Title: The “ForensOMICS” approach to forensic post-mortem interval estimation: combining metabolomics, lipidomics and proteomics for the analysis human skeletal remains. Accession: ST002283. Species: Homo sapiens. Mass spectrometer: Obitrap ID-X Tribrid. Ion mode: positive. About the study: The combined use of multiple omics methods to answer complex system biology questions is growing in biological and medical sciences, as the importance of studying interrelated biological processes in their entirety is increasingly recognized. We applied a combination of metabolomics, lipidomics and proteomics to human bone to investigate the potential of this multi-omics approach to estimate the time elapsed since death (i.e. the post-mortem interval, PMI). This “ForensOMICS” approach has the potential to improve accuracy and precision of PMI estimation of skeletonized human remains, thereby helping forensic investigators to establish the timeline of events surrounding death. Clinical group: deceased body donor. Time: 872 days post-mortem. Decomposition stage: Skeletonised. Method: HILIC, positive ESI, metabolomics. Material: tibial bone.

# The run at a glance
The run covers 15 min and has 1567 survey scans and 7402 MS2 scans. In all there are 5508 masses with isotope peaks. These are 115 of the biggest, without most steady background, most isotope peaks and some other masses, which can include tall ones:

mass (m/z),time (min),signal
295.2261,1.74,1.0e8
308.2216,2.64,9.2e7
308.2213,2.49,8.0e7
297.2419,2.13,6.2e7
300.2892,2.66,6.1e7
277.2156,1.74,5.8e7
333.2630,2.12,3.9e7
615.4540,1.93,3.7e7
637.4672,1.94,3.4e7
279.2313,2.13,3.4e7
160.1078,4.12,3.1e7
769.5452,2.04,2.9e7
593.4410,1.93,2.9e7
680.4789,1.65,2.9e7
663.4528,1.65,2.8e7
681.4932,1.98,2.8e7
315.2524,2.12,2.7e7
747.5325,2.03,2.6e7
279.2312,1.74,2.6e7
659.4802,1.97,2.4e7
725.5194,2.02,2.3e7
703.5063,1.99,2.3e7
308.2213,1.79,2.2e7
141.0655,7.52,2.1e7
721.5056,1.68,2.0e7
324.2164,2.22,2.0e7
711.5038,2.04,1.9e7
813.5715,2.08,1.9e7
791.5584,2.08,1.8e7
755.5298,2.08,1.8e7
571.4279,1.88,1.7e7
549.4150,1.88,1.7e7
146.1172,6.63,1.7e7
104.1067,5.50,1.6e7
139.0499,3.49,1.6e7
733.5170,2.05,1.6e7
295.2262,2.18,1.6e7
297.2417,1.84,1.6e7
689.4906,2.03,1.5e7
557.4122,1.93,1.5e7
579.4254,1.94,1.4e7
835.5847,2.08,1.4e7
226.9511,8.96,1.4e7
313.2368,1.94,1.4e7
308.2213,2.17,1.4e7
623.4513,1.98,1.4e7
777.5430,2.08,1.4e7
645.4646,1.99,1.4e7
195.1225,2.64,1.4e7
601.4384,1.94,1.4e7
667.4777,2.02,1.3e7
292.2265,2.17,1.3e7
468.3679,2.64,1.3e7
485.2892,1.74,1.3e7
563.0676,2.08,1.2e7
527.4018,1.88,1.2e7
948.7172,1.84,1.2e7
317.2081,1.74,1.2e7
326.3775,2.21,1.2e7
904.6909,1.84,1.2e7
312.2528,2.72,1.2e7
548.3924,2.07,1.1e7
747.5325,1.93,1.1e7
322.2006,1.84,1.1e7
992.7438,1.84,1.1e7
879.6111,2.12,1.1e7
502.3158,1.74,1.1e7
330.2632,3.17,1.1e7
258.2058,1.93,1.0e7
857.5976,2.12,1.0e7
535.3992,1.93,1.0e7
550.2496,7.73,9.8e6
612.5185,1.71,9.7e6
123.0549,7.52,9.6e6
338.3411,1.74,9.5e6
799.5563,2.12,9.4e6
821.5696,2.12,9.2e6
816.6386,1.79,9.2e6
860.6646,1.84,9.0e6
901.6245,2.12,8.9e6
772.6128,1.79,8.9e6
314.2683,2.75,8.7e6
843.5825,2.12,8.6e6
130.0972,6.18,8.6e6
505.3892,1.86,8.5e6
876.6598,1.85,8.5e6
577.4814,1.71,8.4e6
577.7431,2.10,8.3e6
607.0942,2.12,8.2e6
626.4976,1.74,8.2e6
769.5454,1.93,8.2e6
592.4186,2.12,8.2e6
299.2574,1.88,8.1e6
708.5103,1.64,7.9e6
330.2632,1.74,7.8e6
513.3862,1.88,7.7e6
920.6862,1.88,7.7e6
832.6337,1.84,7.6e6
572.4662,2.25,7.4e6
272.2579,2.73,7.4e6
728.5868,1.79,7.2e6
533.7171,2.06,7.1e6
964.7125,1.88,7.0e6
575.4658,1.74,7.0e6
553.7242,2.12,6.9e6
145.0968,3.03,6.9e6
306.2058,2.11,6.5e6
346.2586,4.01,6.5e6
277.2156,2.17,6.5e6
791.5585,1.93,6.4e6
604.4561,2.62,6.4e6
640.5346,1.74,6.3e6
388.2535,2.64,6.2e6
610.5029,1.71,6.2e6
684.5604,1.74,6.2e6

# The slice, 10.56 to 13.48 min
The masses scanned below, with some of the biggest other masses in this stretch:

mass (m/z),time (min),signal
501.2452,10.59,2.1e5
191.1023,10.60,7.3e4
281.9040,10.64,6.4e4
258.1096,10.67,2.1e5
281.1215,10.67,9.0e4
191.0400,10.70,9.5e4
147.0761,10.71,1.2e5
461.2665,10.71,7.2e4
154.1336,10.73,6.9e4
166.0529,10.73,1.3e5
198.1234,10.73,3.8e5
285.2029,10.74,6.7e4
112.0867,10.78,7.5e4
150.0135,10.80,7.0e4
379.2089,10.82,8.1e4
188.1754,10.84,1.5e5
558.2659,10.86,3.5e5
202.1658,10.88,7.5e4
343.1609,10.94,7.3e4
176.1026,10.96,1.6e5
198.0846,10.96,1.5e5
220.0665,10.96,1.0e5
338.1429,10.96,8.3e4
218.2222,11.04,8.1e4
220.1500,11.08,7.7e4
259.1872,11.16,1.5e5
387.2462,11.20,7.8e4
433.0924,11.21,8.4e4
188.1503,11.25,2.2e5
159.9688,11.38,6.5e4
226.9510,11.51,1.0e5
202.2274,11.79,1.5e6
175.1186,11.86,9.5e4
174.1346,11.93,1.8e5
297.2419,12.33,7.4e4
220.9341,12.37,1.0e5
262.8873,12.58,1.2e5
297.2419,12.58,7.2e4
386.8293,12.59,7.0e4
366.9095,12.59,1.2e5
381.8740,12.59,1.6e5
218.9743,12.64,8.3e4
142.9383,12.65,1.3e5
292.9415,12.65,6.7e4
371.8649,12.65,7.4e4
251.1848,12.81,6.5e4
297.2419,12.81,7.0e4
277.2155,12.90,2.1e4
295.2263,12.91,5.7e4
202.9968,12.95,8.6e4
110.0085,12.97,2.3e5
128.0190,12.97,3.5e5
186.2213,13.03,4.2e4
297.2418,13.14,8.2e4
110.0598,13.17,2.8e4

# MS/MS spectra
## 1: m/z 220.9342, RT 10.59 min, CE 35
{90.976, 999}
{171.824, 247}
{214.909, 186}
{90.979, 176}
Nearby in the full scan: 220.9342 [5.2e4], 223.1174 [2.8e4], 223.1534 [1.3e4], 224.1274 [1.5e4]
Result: Reads as inorganic or metal-containing ion. Confidence 0.65.

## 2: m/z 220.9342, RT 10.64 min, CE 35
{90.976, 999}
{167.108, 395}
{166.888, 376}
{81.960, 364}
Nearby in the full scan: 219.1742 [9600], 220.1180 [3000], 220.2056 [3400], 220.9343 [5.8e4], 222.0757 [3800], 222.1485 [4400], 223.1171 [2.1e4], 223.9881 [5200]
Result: Reads as inorganic or metal-containing ion. Confidence 0.65.

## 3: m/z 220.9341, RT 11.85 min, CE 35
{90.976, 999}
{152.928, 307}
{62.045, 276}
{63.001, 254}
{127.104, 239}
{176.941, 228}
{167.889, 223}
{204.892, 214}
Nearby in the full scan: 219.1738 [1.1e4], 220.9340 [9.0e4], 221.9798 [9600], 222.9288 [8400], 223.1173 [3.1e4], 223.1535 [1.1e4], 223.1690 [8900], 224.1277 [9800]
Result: Reads as inorganic or metal-containing ion. Confidence 0.65.

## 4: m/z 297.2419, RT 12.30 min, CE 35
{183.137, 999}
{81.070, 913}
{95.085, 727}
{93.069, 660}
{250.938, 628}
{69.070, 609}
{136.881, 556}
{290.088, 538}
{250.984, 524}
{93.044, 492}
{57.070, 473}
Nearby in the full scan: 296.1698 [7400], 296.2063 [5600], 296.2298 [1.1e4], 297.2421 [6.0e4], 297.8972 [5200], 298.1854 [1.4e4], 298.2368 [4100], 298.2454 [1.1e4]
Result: Ion formula C18H33O3+; adduct and structure open. Confidence 1.00.
Fragment ions:
- m/z 57.070 C4H9+
- m/z 69.070 C5H9+
- m/z 81.070 C6H9+
- m/z 93.069 C7H9+
- m/z 95.085 C7H11+
- m/z 183.137 C11H19O2+ (C7H14O lost)

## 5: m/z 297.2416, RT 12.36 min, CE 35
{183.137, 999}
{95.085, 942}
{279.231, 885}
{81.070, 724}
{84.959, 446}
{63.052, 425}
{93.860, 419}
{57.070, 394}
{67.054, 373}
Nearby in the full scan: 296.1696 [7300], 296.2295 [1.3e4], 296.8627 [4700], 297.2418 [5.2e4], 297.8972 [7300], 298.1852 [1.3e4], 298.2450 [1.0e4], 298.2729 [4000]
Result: Ion formula C18H33O3+; adduct and structure open. Confidence 1.00. Class: Fatty Acyls.
Fragment ions:
- m/z 57.070 C4H9+
- m/z 67.054 C5H7+
- m/z 81.070 C6H9+
- m/z 95.085 C7H11+
- m/z 183.137 C11H19O2+ (C7H14O lost)
- m/z 279.231 C18H31O2+ (H2O lost)

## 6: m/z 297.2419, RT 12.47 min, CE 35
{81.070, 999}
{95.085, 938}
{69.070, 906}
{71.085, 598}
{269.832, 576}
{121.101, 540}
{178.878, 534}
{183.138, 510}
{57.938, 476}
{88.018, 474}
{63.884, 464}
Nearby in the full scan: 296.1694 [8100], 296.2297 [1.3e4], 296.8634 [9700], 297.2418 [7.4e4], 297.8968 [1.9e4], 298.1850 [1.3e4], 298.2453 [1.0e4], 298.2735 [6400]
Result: Ion formula C18H33O3+; adduct and structure open. Confidence 1.00.
Fragment ions:
- m/z 69.070 C5H9+
- m/z 71.085 C5H11+
- m/z 81.070 C6H9+
- m/z 95.085 C7H11+
- m/z 121.101 C9H13+ (C9H20O3 lost)
- m/z 183.138 C11H19O2+ (C7H14O lost)

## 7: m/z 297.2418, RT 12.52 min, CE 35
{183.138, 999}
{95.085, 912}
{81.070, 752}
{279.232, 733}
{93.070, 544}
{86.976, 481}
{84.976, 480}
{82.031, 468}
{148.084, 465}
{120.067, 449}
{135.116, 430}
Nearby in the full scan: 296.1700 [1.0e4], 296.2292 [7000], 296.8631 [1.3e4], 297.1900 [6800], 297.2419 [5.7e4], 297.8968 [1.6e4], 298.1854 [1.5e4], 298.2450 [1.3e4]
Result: Ion formula C18H33O3+; adduct and structure open. Confidence 0.95.
Fragment ions:
- m/z 81.070 C6H9+
- m/z 93.070 C7H9+
- m/z 95.085 C7H11+
- m/z 135.116 C10H15+ (C8H18O3 lost)
- m/z 183.138 C11H19O2+ (C7H14O lost)
- m/z 279.232 C18H31O2+ (H2O lost)

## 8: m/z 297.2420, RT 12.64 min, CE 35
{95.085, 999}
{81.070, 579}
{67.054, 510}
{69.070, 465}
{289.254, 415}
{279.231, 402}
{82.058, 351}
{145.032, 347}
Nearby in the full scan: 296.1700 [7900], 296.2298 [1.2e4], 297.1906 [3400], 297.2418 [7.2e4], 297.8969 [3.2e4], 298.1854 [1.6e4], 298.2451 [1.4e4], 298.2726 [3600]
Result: Ion formula C18H33O3+; adduct and structure open. Confidence 1.00.
Fragment ions:
- m/z 67.054 C5H7+
- m/z 69.070 C5H9+
- m/z 81.070 C6H9+
- m/z 95.085 C7H11+
- m/z 279.231 C18H31O2+ (H2O lost)

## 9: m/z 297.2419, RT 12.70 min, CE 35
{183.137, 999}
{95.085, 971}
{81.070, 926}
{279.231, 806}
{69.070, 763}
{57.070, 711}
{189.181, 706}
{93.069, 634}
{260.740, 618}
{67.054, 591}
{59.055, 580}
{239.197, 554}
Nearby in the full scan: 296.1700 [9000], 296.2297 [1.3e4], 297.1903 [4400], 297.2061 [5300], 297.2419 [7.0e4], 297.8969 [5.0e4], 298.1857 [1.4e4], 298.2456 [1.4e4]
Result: Ion formula C18H33O3+; adduct and structure open. Confidence 0.98.
Fragment ions:
- m/z 57.070 C4H9+
- m/z 67.054 C5H7+
- m/z 69.070 C5H9+
- m/z 81.070 C6H9+
- m/z 93.069 C7H9+
- m/z 95.085 C7H11+
- m/z 183.137 C11H19O2+ (C7H14O lost)
- m/z 279.231 C18H31O2+ (H2O lost)

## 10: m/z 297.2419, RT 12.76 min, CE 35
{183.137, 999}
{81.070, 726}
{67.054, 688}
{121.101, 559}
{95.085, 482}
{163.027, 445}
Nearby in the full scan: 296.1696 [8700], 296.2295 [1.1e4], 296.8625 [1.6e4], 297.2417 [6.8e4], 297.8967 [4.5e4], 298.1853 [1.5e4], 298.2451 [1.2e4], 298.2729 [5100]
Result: Ion formula C18H33O3+; adduct and structure open. Confidence 1.00.
Fragment ions:
- m/z 67.054 C5H7+
- m/z 81.070 C6H9+
- m/z 95.085 C7H11+
- m/z 121.101 C9H13+ (C9H20O3 lost)
- m/z 183.137 C11H19O2+ (C7H14O lost)

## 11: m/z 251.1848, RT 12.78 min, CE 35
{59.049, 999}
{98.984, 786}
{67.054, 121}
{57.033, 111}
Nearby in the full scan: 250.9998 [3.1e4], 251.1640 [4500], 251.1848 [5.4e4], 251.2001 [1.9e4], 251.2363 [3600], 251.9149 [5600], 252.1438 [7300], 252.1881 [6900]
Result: Ion C12H27O5+, likely [M+H]+ of C12H26O5; structure open. Confidence 0.95. Class: Organooxygen compounds.
Fragment ions:
- m/z 57.033 C3H5O+
- m/z 59.049 C3H7O+ (C9H20O4 lost)
- m/z 67.054 C5H7+
Possible structures for C12H26O5 [M+H]+ (probability):
- 0.46 Tetrapropylene glycol, CC(O)COC(C)COC(C)COC(C)CO
- 0.10 3-[3-[3-(3-hydroxypropoxy)propoxy]propoxy]propan-1-ol, OCCCOCCCOCCCOCCCO
- 0.06 CC(O)COCC(C)OC(C)COCC(C)O
- 0.06 CC(O)COC(C)COCC(C)OCC(C)O
- 0.06 1-[2-[2-(2-hydroxypropoxy)propoxy]propoxy]propan-2-ol, CC(O)COCC(C)OCC(C)OCC(C)O
- 0.26 other

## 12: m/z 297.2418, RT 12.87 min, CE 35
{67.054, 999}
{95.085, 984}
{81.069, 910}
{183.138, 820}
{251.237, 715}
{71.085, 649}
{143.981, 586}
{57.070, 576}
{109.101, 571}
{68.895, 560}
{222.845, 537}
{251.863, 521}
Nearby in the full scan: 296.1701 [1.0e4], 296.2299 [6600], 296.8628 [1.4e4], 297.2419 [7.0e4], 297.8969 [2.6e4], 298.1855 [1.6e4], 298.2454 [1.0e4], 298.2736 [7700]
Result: Ion formula C18H33O3+; adduct and structure open. Confidence 1.00. Class: Fatty Acyls.
Fragment ions:
- m/z 57.070 C4H9+
- m/z 67.054 C5H7+
- m/z 71.085 C5H11+
- m/z 81.069 C6H9+
- m/z 95.085 C7H11+
- m/z 109.101 C8H13+ (C10H20O3 lost)
- m/z 183.138 C11H19O2+ (C7H14O lost)
- m/z 251.237 C17H31O+ (CH2O2 lost)

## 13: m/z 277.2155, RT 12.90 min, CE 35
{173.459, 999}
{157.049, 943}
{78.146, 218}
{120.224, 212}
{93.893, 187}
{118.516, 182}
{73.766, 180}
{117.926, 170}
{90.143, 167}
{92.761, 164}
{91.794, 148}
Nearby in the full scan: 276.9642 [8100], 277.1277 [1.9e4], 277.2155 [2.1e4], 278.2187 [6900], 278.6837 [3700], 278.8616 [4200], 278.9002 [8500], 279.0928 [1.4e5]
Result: Ion formula probably C18H29O2+. Some main peaks are unassigned, so the spectrum may be mixed. The spectrum may be mixed.

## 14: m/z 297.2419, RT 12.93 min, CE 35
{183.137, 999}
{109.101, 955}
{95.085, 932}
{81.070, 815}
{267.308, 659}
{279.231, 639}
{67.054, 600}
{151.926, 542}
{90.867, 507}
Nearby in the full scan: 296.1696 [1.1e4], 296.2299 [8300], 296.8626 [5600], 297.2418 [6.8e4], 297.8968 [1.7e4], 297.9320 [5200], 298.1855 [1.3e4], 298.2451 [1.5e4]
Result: Ion formula C18H33O3+; adduct and structure open. Confidence 0.98. Class: Fatty Acyls.
Fragment ions:
- m/z 67.054 C5H7+
- m/z 81.070 C6H9+
- m/z 95.085 C7H11+
- m/z 109.101 C8H13+ (C10H20O3 lost)
- m/z 183.137 C11H19O2+ (C7H14O lost)
- m/z 279.231 C18H31O2+ (H2O lost)

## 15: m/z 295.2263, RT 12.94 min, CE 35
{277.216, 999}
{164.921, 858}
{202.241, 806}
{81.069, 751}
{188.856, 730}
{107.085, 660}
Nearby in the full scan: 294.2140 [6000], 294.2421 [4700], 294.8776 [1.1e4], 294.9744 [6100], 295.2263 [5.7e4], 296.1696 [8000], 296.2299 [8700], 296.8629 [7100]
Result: Ion formula C18H31O3+; adduct and structure open. Confidence 0.97.
Fragment ions:
- m/z 81.069 C6H9+
- m/z 107.085 C8H11+ (C10H20O3 lost)
- m/z 277.216 C18H29O2+ (H2O lost)

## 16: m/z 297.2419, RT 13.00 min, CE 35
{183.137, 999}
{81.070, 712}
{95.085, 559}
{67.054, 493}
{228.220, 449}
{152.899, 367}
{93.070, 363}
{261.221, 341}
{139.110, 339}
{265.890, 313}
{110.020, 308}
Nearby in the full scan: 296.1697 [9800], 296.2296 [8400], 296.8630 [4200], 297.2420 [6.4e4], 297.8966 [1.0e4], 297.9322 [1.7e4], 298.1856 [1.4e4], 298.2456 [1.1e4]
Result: Ion formula C18H33O3+; adduct and structure open. Confidence 0.92.
Fragment ions:
- m/z 67.054 C5H7+
- m/z 81.070 C6H9+
- m/z 93.070 C7H9+
- m/z 95.085 C7H11+
- m/z 139.110 C9H15O+ (C9H18O2 lost)
- m/z 183.137 C11H19O2+ (C7H14O lost)
- m/z 261.221 C18H29O+ (2 H2O lost)

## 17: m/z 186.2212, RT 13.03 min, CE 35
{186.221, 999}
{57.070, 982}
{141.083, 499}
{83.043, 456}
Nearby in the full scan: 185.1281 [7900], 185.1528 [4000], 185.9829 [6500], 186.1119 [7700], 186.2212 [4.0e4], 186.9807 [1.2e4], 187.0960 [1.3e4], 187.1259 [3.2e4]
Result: Ion formula C12H28N+; adduct and structure open. Confidence 0.99. Class: Organonitrogen compounds.
Fragment ions:
- m/z 57.070 C4H9+ (C8H19N lost)
- m/z 186.221 C12H28N+ precursor

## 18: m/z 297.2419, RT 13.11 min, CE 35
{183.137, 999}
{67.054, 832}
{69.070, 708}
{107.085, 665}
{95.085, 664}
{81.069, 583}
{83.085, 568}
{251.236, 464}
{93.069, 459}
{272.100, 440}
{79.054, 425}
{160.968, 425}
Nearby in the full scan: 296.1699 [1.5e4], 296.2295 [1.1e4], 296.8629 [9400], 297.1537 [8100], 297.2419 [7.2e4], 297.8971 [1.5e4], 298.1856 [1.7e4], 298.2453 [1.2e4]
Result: Ion formula C18H33O3+; adduct and structure open. Confidence 1.00.
Fragment ions:
- m/z 67.054 C5H7+
- m/z 69.070 C5H9+
- m/z 79.054 C6H7+
- m/z 81.069 C6H9+
- m/z 83.085 C6H11+
- m/z 93.069 C7H9+
- m/z 95.085 C7H11+
- m/z 107.085 C8H11+ (C10H22O3 lost)
- m/z 183.137 C11H19O2+ (C7H14O lost)
- m/z 251.236 C17H31O+ (CH2O2 lost)

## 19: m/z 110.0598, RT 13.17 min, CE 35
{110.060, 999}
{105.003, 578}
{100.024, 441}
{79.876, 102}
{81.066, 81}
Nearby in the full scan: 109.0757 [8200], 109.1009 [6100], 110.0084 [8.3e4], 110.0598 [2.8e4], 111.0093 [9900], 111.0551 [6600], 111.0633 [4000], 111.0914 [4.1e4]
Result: Ion formula probably C6H8NO+. Some main peaks are unassigned, so the spectrum may be mixed. The spectrum may be mixed.

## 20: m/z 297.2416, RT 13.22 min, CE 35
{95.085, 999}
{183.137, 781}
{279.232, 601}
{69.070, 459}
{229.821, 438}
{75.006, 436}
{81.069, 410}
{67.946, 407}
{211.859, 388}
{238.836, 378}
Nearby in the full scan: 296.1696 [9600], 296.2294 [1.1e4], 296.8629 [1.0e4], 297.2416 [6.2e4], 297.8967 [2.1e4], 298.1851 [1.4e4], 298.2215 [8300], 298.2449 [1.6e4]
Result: Ion formula C18H33O3+; adduct and structure open. Confidence 0.97.
Fragment ions:
- m/z 69.070 C5H9+
- m/z 81.069 C6H9+
- m/z 95.085 C7H11+
- m/z 183.137 C11H19O2+ (C7H14O lost)
- m/z 279.232 C18H31O2+ (H2O lost)

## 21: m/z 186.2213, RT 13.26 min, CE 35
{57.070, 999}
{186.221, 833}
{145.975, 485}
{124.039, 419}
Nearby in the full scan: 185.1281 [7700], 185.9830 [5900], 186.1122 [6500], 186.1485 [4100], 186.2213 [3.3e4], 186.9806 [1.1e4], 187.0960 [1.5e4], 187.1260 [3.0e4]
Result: Ion formula C12H28N+; adduct and structure open. Confidence 0.99. Class: Organonitrogen compounds.
Fragment ions:
- m/z 57.070 C4H9+ (C8H19N lost)
- m/z 186.221 C12H28N+ precursor

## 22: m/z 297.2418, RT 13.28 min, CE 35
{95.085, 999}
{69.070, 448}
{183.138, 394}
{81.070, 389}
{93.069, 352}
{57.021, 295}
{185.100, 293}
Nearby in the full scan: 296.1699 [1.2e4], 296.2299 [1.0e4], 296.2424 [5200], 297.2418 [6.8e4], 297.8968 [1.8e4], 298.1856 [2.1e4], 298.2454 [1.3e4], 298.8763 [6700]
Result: Ion formula C18H33O3+; adduct and structure open. Confidence 1.00.
Fragment ions:
- m/z 69.070 C5H9+
- m/z 81.070 C6H9+
- m/z 93.069 C7H9+
- m/z 95.085 C7H11+
- m/z 183.138 C11H19O2+ (C7H14O lost)

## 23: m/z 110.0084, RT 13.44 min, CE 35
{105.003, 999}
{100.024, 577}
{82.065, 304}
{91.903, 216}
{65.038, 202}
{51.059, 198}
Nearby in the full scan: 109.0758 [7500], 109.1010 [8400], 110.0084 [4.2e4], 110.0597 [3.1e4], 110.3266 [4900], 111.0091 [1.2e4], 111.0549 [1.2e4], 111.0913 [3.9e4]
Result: Likely magnesium adduct ion: MgC3H4NO2+. This scan alone may not settle the call. Confidence 0.94.

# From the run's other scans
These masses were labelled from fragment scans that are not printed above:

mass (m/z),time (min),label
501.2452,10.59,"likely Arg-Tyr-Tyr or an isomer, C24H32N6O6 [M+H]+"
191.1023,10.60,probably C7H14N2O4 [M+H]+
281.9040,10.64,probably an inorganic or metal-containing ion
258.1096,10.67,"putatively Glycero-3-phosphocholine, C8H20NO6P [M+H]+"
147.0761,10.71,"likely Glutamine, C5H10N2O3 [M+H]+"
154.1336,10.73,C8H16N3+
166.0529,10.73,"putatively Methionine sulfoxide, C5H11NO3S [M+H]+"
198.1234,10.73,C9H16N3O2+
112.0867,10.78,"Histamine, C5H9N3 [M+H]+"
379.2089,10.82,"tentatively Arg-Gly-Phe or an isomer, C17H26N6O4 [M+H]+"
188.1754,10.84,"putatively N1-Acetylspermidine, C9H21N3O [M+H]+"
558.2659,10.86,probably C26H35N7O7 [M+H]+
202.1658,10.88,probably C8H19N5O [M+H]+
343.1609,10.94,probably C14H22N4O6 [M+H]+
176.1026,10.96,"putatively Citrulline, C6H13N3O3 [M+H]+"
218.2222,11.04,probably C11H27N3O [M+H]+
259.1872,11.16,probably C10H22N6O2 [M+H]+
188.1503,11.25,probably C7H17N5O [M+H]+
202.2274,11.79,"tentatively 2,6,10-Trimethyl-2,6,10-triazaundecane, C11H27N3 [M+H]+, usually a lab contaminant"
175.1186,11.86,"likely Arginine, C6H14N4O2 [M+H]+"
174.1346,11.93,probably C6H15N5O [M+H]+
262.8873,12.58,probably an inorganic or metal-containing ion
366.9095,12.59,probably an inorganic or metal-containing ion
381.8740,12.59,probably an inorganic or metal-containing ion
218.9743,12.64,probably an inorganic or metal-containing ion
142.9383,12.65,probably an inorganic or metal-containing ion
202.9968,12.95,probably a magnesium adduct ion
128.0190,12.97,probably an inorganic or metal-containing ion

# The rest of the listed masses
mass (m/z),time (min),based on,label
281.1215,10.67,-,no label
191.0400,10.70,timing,probably [M+2Na-H]+ of the molecule that gives 147.0761 (likely Glutamine)
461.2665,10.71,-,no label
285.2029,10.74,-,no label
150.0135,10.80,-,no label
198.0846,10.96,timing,probably [M+Na]+ of the molecule that gives 176.1026 (putatively Citrulline)
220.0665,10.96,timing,probably [M+2Na-H]+ of the molecule that gives 176.1026 (putatively Citrulline)
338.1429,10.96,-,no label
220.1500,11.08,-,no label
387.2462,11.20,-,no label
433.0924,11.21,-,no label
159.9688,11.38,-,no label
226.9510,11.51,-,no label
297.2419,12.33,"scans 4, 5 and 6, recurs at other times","C18H33O3+ (perhaps background, or a peak's tail)"
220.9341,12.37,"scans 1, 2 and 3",probably an inorganic or metal-containing ion
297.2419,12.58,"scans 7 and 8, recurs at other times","C18H33O3+ (perhaps background, or a peak's tail)"
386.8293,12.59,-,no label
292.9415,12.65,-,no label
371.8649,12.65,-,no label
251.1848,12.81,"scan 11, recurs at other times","probably C12H26O5 [M+H]+ (perhaps background, or a peak's tail)"
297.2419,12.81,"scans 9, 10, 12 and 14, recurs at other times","C18H33O3+ (perhaps background, or a peak's tail)"
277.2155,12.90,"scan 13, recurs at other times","tentatively C18H29O2+ (the spectrum may be mixed) (perhaps background, or a peak's tail)"
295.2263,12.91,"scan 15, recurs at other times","C18H31O3+ (perhaps background, or a peak's tail)"
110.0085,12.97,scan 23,probably a magnesium adduct ion
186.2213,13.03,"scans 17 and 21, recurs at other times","C12H28N+ (perhaps background, or a peak's tail)"
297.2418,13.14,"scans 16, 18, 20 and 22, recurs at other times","C18H33O3+ (perhaps background, or a peak's tail)"
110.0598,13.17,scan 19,tentatively C6H8NO+ (the spectrum may be mixed)

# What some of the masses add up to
- At 10.71 min, 2 masses probably come from one molecule, likely Glutamine (C5H10N2O3): 147.0761 [M+H]+ and 191.0400 [M+2Na-H]+.
- At 10.96 min, 3 masses probably come from one molecule, putatively Citrulline (C6H13N3O3): 176.1026 [M+H]+, 198.0846 [M+Na]+ and 220.0665 [M+2Na-H]+.